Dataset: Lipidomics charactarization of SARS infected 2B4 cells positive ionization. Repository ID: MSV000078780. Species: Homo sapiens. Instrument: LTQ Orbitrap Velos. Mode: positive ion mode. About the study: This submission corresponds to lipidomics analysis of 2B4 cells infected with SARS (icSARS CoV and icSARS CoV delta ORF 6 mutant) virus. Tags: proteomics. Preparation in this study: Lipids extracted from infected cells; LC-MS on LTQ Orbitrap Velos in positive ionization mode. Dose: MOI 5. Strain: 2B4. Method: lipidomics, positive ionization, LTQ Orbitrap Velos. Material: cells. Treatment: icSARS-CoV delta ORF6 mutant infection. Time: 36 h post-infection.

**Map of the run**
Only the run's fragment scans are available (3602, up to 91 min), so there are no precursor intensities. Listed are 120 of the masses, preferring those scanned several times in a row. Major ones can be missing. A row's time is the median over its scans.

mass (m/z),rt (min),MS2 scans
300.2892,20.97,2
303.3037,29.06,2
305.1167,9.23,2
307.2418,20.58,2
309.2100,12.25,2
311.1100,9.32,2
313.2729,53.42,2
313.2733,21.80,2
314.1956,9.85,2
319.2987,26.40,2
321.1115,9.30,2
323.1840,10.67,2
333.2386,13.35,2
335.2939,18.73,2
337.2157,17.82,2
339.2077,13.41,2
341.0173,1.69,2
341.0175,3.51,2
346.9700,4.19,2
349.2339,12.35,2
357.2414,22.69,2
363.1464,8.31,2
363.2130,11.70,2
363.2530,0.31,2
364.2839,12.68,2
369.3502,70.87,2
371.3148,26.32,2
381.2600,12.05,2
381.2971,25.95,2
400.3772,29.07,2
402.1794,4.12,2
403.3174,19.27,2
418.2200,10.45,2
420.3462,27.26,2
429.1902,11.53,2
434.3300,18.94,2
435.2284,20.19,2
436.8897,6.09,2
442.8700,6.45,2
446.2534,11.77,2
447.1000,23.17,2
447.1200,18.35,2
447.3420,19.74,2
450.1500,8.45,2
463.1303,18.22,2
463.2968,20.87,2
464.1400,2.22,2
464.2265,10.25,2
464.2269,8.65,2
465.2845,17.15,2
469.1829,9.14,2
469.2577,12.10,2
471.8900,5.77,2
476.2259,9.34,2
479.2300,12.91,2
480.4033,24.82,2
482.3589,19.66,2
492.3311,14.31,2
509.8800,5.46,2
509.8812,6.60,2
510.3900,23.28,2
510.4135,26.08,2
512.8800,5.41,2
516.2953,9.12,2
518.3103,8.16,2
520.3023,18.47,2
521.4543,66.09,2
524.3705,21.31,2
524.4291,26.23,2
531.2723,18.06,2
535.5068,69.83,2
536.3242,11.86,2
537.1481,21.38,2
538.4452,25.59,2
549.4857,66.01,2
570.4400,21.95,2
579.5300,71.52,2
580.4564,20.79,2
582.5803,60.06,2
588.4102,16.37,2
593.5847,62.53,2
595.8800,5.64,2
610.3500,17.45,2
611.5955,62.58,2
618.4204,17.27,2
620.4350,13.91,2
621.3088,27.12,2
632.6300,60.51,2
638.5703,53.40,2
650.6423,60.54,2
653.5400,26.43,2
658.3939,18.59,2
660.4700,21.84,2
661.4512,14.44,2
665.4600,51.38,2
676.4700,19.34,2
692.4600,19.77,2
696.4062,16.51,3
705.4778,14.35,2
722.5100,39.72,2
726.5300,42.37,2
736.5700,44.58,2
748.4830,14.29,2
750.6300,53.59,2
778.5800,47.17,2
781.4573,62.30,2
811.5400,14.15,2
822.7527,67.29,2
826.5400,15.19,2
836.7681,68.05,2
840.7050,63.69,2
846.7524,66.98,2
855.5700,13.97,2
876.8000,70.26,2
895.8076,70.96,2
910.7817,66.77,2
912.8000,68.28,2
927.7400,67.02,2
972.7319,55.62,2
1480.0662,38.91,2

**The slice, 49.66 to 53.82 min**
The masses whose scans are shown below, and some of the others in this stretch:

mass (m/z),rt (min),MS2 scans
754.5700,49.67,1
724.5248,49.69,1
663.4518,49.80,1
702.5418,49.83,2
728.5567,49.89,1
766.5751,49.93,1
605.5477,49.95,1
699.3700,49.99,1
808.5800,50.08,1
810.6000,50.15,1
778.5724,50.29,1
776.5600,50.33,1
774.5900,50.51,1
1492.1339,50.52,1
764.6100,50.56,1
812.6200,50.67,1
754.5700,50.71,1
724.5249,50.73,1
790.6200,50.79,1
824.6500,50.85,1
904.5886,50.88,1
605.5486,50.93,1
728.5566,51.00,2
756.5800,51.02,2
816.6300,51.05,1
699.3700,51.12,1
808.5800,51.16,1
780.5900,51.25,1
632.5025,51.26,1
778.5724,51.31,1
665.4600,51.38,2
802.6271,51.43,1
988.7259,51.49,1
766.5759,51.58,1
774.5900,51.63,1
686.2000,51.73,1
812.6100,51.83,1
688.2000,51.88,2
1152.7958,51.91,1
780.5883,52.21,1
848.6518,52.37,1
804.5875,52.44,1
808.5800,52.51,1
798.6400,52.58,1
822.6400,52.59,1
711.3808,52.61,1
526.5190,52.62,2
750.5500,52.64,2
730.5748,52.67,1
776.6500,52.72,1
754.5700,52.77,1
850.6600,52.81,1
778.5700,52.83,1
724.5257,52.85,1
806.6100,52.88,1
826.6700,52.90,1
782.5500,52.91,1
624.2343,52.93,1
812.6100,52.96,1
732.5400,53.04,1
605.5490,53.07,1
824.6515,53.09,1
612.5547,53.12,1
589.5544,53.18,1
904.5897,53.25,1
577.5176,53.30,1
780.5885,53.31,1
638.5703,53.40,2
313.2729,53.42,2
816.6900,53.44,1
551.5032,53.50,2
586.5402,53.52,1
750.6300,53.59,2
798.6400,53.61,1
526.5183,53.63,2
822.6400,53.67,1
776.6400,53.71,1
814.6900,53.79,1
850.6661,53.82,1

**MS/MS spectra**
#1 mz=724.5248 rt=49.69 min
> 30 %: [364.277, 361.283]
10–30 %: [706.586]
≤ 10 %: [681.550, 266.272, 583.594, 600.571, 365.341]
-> Ion formula probably C41H75NO7P+. Likely class: Glycerophospholipids. A better scan would help confirm this.

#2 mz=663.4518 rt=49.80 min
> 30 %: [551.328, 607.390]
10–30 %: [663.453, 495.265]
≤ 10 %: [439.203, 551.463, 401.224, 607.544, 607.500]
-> [M+H]+ of C42H63O4P; best candidate, uncertain: Tris(2,4-di-tert-butylphenyl)phosphate, CC(C)(C)c1ccc(OP(=O)(Oc2ccc(C(C)(C)C)cc2C(C)(C)C)Oc2ccc(C(C)(C)C)cc2C(C)(C)C)c(C(C)(C)C)c1. Likely class: Organic phosphoric acids and derivatives.
Assigned peaks:
- 495.265 C30H40O4P+
- 551.328 C34H48O4P+
- 607.390 C38H56O4P+ (loss of C4H8)
- 663.453 C42H64O4P+ (precursor)
Chance of each structure for C42H63O4P [M+H]+:
- Tris(2,4-di-tert-butylphenyl)phosphate, CC(C)(C)c1ccc(OP(=O)(Oc2ccc(C(C)(C)C)cc2C(C)(C)C)Oc2ccc(C(C)(C)C)cc2C(C)(C)C)c(C(C)(C)C)c1 50%
- none of these 50%

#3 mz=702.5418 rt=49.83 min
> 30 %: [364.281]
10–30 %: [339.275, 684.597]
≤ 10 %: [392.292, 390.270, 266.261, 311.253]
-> Ion formula probably C39H77NO7P+.

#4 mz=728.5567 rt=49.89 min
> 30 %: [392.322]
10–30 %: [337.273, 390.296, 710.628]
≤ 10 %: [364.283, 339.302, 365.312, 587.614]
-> Ion formula probably C41H79NO7P+. Likely class: Glycerophospholipids. A better scan would help confirm this.
Assigned peaks:
- 337.273 C21H37O3+
- 364.283 C22H38NO3+

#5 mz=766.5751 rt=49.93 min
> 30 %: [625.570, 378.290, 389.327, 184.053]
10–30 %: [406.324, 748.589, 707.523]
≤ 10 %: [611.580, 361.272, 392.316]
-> Ion formula probably C44H81NO7P+. A better scan would help confirm this.
Assigned peaks:
- 361.272 C23H37O3+
- 707.523 C41H74NO6P+•

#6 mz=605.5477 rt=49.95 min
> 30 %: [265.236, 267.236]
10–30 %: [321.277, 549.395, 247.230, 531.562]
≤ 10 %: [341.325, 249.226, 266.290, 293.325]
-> Ion formula C39H73O4+; adduct and structure open. A better scan would help confirm this.

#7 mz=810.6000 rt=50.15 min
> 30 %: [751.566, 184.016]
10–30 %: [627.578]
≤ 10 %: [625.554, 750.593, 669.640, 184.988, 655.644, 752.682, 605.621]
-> Likely formula C46H84NO8P ([M+H]+, ion C46H85NO8P+). A better scan would help confirm this.
Assigned peaks:
- 184.016 C7H7NO3P+
- 751.566 C44H80O7P+ (loss of C2H5NO)

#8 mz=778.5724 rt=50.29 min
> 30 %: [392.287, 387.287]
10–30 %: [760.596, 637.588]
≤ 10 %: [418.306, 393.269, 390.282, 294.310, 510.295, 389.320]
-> Ion formula C45H81NO7P+; adduct and structure open.

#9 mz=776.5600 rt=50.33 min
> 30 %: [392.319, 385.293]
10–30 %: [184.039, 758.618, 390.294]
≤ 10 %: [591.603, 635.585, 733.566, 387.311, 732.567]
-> Likely formula C45H78NO7P ([M+H]+, ion C45H79NO7P+). A better scan would help confirm this.
Assigned peaks:
- 184.039 C11H6NO2+

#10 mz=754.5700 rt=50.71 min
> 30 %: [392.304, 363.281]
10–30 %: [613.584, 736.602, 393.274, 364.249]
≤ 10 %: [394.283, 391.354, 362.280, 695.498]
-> Ion formula probably C43H81NO7P+.
Assigned peaks:
- 364.249 C21H34NO4+
- 393.274 C20H42O5P+

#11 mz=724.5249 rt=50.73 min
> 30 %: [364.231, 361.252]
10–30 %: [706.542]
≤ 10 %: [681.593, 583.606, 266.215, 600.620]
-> Ion formula probably C41H75NO7P+. A better scan would help confirm this.
Assigned peaks:
- 361.252 C26H33O+

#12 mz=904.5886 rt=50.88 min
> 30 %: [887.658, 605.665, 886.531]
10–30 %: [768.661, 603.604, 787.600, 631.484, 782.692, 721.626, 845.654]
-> Ion formula probably C47H87NO13P+. Some main peaks are unassigned, so the spectrum may be mixed.

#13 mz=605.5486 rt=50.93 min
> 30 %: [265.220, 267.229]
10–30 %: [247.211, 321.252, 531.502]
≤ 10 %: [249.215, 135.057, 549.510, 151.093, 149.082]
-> Ion formula C39H73O4+; adduct and structure open. A better scan would help confirm this.

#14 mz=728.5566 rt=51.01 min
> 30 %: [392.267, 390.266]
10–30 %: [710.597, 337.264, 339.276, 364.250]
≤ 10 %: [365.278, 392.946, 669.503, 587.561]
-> Ion formula probably C41H79NO7P+.
Assigned peaks:
- 364.250 C21H34NO4+

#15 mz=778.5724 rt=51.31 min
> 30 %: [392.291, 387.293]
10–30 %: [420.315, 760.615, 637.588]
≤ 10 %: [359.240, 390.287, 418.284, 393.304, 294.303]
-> Ion formula C45H81NO7P+; adduct and structure open. Likely class: Glycerophospholipids.
Assigned peaks:
- 387.293 C28H37N+•
- 392.291 C20H43NO4P+
- 637.588 C44H77O2+

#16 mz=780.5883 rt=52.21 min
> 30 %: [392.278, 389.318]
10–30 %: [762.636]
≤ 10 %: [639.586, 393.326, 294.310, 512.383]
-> Ion formula C45H83NO7P+; adduct and structure open. Likely class: Glycerophospholipids.
Assigned peaks:
- 392.278 C23H38NO4+

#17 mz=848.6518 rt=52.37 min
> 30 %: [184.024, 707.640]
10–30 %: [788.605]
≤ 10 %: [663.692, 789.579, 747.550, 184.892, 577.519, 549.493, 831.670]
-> Ion formula probably C50H91NO7P+.

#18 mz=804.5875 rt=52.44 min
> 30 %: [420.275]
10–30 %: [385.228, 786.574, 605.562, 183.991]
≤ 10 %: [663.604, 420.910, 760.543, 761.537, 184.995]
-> Ion formula C47H83NO7P+; adduct and structure open. A better scan would help confirm this.

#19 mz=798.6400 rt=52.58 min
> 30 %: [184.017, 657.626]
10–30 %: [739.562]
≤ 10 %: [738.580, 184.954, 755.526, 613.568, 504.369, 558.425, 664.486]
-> Ion formula probably C46H89NO7P+. A better scan would help confirm this.
Assigned peaks:
- 184.017 C7H7NO3P+
- 738.580 C43H81NO6P+ (loss of C3H8O)
- 739.562 C43H80O7P+ (loss of C3H9N)

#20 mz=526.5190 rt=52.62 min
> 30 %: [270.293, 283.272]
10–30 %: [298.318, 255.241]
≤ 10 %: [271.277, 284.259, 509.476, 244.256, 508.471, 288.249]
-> Ion formula C33H68NO3+; adduct and structure open. A better scan would help confirm this.

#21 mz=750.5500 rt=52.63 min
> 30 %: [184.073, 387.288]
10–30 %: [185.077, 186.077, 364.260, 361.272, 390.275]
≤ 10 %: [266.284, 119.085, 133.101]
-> Small ions: 133.101 C10H13+, 119.085 C9H11+.

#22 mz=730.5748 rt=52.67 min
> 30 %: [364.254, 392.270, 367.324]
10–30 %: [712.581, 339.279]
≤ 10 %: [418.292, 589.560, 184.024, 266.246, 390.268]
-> Ion formula probably C41H81NO7P+.

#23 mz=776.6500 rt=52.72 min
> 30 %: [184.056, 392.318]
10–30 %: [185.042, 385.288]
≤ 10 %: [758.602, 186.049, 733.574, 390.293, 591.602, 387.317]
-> Ion formula probably C44H91NO7P+. A better scan would help confirm this.

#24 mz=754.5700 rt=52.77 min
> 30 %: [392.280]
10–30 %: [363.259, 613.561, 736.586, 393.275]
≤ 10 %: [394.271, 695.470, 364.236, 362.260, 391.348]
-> Ion formula C43H81NO7P+; adduct and structure open. Likely class: Glycerophospholipids. A better scan would help confirm this.
Assigned peaks:
- 392.280 C23H38NO4+
- 393.275 C20H42O5P+
- 394.271 C19H41NO5P+

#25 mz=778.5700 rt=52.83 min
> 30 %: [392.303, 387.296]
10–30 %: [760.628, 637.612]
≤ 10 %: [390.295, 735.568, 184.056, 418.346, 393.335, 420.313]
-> Ion formula probably C45H81NO7P+. Likely class: Glycerophospholipids. A better scan would help confirm this.
Assigned peaks:
- 393.335 C25H45O3+
- 418.346 C30H44N+
- 735.568 C44H80O6P+ (loss of HNCO)

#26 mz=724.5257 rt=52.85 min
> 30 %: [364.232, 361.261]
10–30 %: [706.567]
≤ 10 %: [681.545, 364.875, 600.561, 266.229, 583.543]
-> Ion formula C41H75NO7P+; adduct and structure open. A better scan would help confirm this.

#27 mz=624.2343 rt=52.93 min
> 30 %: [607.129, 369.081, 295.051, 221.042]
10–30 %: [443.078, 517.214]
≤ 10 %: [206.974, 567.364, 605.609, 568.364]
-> Reads as siloxane background ion. A better scan would help confirm this.

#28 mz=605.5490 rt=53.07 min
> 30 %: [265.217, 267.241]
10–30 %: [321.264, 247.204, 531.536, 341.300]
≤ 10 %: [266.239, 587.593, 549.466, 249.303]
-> Ion formula probably C39H73O4+.
Assigned peaks:
- 247.204 C17H27O+
- 265.217 C17H29O2+

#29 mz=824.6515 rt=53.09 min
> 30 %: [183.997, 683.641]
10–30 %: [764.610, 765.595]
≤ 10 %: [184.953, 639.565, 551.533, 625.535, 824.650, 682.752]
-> Ion formula probably C48H91NO7P+. Some main peaks are unassigned, so the spectrum may be mixed.

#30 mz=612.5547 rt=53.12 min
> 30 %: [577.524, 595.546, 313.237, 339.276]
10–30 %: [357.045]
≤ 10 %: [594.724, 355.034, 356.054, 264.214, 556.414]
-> Ion formula probably C37H74NO5+.

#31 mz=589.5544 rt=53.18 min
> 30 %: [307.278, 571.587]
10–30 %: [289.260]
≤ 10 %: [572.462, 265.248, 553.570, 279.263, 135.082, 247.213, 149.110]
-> Ion formula C39H73O3+; adduct and structure open. A better scan would help confirm this. Some main peaks are unassigned, so the spectrum may be mixed.

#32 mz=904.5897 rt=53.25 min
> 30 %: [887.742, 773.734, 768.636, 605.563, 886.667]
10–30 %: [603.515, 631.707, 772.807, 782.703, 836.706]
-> Ion formula probably C47H87NO13P+. Some main peaks are unassigned, so the spectrum may be mixed.

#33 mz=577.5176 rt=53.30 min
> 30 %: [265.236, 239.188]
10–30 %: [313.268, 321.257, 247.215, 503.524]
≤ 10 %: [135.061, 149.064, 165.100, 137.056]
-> Ion formula C37H69O4+; adduct and structure open. A better scan would help confirm this. Some main peaks are unassigned, so the spectrum may be mixed.

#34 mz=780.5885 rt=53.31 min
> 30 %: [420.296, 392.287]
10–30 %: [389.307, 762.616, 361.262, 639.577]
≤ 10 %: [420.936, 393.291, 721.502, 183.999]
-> Ion formula C45H83NO7P+; adduct and structure open. A better scan would help confirm this.

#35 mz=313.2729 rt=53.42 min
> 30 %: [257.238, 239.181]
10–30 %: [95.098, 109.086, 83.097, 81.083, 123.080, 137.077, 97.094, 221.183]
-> Ion formula C19H37O3+; adduct and structure open. A better scan would help confirm this. Some main peaks are unassigned, so the spectrum may be mixed.

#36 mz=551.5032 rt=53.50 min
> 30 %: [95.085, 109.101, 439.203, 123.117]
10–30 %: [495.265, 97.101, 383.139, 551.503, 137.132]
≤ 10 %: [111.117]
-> Ion formula C35H67O4+; adduct and structure open.
Assigned peaks:
- 95.085 C7H11+
- 97.101 C7H13+
- 109.101 C8H13+
- 111.117 C8H15+
- 123.117 C9H15+
- 137.132 C10H17+
- 551.503 C35H67O4+ (precursor)

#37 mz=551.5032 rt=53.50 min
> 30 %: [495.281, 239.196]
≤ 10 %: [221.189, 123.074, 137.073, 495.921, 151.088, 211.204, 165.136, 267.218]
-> Ion formula C35H67O4+; adduct and structure open. A better scan would help confirm this. Some main peaks are unassigned, so the spectrum may be mixed.

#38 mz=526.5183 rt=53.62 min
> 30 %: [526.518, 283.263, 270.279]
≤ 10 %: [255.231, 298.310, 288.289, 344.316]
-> Ion formula C33H68NO3+; adduct and structure open. A better scan would help confirm this.
Assigned peaks:
- 255.231 C16H31O2+
- 270.279 C17H36NO+
- 283.263 C18H35O2+
- 298.310 C19H40NO+
- 526.518 C33H68NO3+ (precursor)

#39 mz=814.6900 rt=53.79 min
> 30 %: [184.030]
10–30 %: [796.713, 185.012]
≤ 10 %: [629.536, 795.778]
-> Ion formula probably C51H92NO6+.

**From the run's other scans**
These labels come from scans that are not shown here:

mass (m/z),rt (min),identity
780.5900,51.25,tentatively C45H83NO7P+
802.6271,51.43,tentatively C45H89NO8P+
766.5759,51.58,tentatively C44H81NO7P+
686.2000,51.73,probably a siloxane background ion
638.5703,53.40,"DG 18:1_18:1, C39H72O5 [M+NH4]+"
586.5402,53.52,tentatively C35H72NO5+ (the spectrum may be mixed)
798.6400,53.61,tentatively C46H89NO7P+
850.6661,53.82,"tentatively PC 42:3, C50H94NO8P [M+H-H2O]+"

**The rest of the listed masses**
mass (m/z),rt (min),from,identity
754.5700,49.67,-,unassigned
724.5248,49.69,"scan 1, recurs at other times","tentatively C41H75NO7P+ (perhaps background, or a peak's tail)"
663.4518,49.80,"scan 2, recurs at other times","tentatively Tris(2,4-di-tert-butylphenyl)phosphate, C42H63O4P [M+H]+, usually a lab contaminant (perhaps background, or a peak's tail)"
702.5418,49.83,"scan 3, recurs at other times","tentatively C39H77NO7P+ (perhaps background, or a peak's tail)"
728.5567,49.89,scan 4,tentatively C41H79NO7P+
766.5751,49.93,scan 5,tentatively C44H81NO7P+
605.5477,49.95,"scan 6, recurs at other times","probably C39H73O4+ (perhaps background, or a peak's tail)"
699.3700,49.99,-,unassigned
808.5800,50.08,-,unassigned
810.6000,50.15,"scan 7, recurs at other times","probably C46H84NO8P [M+H]+ (perhaps background, or a peak's tail)"
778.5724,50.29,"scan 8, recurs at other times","probably C45H81NO7P+ (perhaps background, or a peak's tail)"
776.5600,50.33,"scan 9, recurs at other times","probably C45H78NO7P [M+H]+ (perhaps background, or a peak's tail)"
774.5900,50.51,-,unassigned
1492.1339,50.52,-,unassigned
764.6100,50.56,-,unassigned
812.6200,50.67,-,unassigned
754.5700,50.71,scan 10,tentatively C43H81NO7P+
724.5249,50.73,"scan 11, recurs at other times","tentatively C41H75NO7P+ (perhaps background, or a peak's tail)"
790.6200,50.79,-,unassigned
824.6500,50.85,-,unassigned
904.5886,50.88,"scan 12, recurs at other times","tentatively C47H87NO13P+ (the spectrum may be mixed) (perhaps background, or a peak's tail)"
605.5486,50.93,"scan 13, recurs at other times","probably C39H73O4+ (perhaps background, or a peak's tail)"
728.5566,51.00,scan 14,tentatively C41H79NO7P+
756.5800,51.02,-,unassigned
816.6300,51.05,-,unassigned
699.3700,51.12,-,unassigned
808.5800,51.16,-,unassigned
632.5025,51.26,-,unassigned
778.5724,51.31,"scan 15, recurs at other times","C45H81NO7P+ (perhaps background, or a peak's tail)"
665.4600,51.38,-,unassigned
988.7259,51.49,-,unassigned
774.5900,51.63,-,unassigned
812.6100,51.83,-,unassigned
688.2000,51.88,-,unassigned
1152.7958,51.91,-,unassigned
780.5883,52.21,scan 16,C45H83NO7P+
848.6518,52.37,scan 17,tentatively C50H91NO7P+
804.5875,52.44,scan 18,probably C47H83NO7P+
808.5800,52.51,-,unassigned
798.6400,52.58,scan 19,tentatively C46H89NO7P+
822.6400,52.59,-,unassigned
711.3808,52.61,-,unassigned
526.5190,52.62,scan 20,probably C33H68NO3+
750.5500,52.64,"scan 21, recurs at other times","unassigned (perhaps background, or a peak's tail)"
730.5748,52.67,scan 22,tentatively C41H81NO7P+
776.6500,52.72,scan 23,tentatively C44H91NO7P+
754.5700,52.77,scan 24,probably C43H81NO7P+
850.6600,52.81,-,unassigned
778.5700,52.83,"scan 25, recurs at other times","tentatively C45H81NO7P+ (perhaps background, or a peak's tail)"
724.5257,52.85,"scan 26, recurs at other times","probably C41H75NO7P+ (perhaps background, or a peak's tail)"
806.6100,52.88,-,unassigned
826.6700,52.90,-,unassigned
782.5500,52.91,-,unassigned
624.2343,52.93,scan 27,probably a siloxane background ion
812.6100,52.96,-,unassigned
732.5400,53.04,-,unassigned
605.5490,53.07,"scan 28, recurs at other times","tentatively C39H73O4+ (perhaps background, or a peak's tail)"
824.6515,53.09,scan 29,tentatively C48H91NO7P+ (the spectrum may be mixed)
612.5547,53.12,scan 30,tentatively C37H74NO5+
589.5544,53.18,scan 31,probably C39H73O3+ (the spectrum may be mixed)
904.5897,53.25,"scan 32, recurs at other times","tentatively C47H87NO13P+ (the spectrum may be mixed) (perhaps background, or a peak's tail)"
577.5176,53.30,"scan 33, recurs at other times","probably C37H69O4+ (the spectrum may be mixed) (perhaps background, or a peak's tail)"
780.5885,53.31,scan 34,probably C45H83NO7P+
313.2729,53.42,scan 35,probably C19H37O3+ (the spectrum may be mixed)
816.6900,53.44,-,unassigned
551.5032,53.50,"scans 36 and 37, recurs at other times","C35H67O4+ (perhaps background, or a peak's tail)"
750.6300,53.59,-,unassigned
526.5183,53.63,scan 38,probably C33H68NO3+
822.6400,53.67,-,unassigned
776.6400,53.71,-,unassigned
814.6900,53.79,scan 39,tentatively C51H92NO6+